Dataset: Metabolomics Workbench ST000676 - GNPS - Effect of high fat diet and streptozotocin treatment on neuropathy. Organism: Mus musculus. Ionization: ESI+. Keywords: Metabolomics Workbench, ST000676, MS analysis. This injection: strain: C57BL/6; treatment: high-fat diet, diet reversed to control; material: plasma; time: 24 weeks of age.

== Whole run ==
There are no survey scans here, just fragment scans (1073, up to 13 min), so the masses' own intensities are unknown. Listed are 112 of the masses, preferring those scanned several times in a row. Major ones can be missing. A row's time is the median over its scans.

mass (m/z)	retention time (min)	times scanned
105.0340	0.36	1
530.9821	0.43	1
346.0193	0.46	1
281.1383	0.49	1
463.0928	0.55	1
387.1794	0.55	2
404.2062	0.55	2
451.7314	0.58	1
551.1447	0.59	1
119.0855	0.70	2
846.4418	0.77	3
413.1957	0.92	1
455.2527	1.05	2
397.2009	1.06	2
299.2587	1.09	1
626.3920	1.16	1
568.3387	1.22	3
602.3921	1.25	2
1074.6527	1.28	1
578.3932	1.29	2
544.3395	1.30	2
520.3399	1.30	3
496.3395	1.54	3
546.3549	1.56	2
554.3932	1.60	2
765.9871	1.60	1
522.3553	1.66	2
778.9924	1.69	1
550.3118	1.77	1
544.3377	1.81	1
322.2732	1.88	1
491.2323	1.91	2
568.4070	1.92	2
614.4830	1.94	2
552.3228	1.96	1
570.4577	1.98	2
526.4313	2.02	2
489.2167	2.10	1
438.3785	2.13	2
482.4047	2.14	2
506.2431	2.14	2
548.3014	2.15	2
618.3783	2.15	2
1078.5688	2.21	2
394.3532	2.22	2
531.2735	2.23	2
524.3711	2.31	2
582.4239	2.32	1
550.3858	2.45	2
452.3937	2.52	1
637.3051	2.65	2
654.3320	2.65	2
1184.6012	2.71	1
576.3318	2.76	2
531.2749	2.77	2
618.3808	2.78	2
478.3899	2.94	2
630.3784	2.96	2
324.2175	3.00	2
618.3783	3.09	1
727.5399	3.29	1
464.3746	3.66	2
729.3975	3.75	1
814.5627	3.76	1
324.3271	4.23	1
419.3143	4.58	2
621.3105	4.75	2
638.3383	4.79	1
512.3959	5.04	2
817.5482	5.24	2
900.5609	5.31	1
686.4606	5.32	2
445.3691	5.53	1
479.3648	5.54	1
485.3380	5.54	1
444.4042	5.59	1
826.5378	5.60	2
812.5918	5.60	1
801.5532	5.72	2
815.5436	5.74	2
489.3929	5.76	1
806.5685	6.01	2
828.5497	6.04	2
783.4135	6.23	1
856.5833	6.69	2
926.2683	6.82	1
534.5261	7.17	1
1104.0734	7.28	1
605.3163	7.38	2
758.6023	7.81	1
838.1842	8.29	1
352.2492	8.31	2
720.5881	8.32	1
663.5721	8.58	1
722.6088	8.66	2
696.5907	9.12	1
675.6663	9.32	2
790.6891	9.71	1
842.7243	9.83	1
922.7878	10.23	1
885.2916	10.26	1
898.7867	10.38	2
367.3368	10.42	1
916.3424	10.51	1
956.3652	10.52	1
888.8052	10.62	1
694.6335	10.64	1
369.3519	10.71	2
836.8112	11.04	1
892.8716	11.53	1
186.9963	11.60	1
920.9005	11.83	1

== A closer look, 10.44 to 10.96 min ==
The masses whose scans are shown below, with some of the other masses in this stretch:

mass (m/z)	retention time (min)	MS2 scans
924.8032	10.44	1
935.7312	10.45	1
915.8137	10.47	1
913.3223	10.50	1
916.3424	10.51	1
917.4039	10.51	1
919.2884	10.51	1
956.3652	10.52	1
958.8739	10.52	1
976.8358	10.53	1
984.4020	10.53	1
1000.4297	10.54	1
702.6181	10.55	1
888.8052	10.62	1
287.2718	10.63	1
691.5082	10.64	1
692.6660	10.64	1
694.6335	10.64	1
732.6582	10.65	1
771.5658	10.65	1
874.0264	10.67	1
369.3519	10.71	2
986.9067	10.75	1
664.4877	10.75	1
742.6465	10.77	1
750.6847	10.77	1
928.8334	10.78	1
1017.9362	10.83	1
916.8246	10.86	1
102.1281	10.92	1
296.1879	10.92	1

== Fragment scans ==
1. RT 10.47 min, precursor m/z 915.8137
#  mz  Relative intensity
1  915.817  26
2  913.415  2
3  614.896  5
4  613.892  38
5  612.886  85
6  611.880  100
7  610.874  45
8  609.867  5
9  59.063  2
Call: Composition C57H107N2O6+; not identified further. This ion alone may not settle the call. Much of the strong signal is not assigned to this ion.

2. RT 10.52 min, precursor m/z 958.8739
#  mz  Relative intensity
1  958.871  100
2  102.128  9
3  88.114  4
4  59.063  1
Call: Ion formula probably C61H116NO6+. This scan alone may not settle the call.

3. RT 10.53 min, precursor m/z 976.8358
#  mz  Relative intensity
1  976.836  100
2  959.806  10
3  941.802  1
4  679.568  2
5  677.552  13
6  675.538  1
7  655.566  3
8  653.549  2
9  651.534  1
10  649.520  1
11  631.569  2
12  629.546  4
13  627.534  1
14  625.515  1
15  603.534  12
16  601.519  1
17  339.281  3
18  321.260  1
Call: Lipid: TG 60:8 (C63H106O6, [M+NH4]+).
Peak formulas, by exact mass: 976.836 C63H110NO6+ precursor; 959.806 C63H107O6+ (loss of NH3); 679.568 C45H75O4+; 677.552 C45H73O4+; 675.538 C45H71O4+; 655.566 C43H75O4+; 653.549 C43H73O4+; 651.534 C43H71O4+; 649.520 C43H69O4+; 629.546 C41H73O4+; 627.534 C41H71O4+; 625.515 C41H69O4+; 603.534 C39H71O4+; 601.519 C39H69O4+

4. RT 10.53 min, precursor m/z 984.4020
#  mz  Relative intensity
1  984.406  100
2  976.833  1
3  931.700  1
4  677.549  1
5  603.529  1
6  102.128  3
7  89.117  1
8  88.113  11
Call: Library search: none. Formula: undetermined. Small ions: 102.128 C6H16N+, 88.113 C5H14N+.

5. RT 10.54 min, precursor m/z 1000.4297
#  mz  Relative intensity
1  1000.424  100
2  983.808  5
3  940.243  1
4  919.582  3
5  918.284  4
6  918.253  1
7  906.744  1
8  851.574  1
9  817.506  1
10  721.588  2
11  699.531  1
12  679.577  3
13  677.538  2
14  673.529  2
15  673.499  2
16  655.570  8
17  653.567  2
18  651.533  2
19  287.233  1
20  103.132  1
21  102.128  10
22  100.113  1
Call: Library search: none. Formula: undetermined. Small ions: 102.128 C6H16N+, 100.113 C6H14N+.

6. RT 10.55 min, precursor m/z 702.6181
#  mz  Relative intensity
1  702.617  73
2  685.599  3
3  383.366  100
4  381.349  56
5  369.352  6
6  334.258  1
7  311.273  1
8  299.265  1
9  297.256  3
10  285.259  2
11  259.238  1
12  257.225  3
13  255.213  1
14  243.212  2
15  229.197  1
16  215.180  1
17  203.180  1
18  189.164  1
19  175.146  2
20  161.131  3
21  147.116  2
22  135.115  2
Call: Tentatively SE 28:1/20:5, CCC=CCC=CCC=CCC=CCC=CCCCC(=O)OC1CCC2(C)C(=CCC3C2CCC2(C)C(C(C)CCC(C)C(C)C)CCC32)C1 or a related isomer (C48H76O2, [M+NH4]+).
Peak formulas, by exact mass: 702.617 C48H80NO2+ precursor; 383.366 C28H47+; 381.349 C28H45+; 369.352 C27H45+

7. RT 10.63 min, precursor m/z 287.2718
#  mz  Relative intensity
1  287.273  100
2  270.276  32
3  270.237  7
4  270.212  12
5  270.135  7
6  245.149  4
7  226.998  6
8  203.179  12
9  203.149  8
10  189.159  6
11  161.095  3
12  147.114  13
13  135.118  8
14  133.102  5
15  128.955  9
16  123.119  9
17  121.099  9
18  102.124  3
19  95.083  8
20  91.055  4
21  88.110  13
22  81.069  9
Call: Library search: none. Formula: undetermined. Small ions: 91.055 C7H7+, 81.069 C6H9+.

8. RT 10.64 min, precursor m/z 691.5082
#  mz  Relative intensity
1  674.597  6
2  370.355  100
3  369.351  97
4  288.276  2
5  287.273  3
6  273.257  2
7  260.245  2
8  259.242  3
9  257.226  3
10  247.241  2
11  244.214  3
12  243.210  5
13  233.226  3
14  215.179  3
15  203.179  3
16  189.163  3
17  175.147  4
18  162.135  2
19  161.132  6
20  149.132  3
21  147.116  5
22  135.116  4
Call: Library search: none. Formula: undetermined. Small ions: 161.132 C12H17+, 147.116 C11H15+.

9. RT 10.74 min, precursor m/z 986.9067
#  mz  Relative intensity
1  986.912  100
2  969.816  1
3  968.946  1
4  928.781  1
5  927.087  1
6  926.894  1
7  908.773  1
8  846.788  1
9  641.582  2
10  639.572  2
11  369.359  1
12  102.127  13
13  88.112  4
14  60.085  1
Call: Ion formula probably C63H120NO6+.
Peak formulas, by exact mass: 986.912 C63H120NO6+ precursor; 926.894 C61H116NO4+ (loss of C2H4O2); 846.788 C54H104NO5+ (loss of C9H16O); 641.582 C43H77O3+

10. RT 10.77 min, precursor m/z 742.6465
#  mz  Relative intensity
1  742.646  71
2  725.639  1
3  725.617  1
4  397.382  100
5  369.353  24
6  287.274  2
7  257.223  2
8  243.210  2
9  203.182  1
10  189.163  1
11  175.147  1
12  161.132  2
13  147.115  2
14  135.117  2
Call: Likely SE 29:1/22:6, CCC=CCC=CCC=CCC=CCC=CCC=CCCC(=O)OC1CCC2(C)C(=CCC3C2CCC2(C)C(C(C)CCC(CC)C(C)C)CCC32)C1 or a close isomer (C51H80O2, [M+NH4]+). Likely class: Steroids and steroid derivatives.
Peak formulas, by exact mass: 742.646 C51H84NO2+ precursor; 397.382 C29H49+; 369.353 C27H45+

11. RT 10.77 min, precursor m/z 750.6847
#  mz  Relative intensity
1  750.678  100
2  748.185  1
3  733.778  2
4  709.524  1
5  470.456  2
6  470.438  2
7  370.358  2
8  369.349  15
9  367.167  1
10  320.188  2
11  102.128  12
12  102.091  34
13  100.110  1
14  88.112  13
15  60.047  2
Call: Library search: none. Formula: undetermined. Small ions: 102.128 C6H16N+, 88.112 C5H14N+.

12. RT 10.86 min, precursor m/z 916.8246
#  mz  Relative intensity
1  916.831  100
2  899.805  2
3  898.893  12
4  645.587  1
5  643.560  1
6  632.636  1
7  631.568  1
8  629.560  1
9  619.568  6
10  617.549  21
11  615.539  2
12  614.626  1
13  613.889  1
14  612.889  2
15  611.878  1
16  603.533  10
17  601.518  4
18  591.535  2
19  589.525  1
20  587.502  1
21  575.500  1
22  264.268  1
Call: Ion formula probably C58H108NO6+.

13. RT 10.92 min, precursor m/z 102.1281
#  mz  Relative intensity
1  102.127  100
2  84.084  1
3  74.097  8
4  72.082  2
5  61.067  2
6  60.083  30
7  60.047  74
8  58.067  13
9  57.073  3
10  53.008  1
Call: Ion formula probably C6H16N+. Possibly formed in the source. Much of the strong signal is not assigned to this ion.

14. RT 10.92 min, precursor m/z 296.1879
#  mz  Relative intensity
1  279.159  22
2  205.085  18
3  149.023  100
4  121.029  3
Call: Likely Dibutyl phthalate, CCCCOC(=O)c1ccccc1C(=O)OCCCC or a close isomer (C16H22O4, [M+NH4]+). Likely class: Benzene and substituted derivatives.
Structure candidates for C16H22O4 [M+NH4]+, most likely first: Dibutyl phthalate, CCCCOC(=O)c1ccccc1C(=O)OCCCC, p=0.45; Diisobutyl phthalate, CC(C)COC(=O)c1ccccc1C(=O)OCC(C)C, p=0.03; other, p=0.52
Peak formulas, by exact mass: 279.159 C16H23O4+ (loss of NH3); 149.023 C8H5O3+

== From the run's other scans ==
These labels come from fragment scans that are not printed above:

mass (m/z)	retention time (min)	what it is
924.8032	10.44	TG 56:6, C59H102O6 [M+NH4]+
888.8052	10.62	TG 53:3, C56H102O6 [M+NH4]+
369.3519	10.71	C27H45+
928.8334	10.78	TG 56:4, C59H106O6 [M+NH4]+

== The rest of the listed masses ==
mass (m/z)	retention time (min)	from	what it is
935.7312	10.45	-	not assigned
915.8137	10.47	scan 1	probably C57H107N2O6+ (the spectrum may be mixed)
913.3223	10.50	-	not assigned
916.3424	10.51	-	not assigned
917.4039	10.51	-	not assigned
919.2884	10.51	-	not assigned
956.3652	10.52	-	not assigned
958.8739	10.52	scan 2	tentatively C61H116NO6+
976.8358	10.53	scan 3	TG 60:8, C63H106O6 [M+NH4]+
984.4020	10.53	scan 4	not assigned
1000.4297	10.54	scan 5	not assigned
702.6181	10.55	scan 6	tentatively SE 28:1/20:5 or an isomer, C48H76O2 [M+NH4]+
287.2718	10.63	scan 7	not assigned
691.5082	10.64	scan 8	not assigned
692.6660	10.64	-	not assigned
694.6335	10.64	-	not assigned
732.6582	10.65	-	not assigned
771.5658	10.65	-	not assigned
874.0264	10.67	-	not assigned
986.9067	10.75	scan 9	tentatively C63H120NO6+
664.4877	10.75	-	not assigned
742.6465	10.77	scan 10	likely SE 29:1/22:6 or an isomer, C51H80O2 [M+NH4]+
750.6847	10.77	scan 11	not assigned
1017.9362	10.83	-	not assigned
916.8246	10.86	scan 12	perhaps an isotope peak of C58H108NO6+
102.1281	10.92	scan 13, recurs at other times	tentatively C6H16N+ (the spectrum may be mixed) (perhaps background, or a peak's tail)
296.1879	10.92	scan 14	likely Dibutyl phthalate or an isomer, C16H22O4 [M+NH4]+, usually a lab contaminant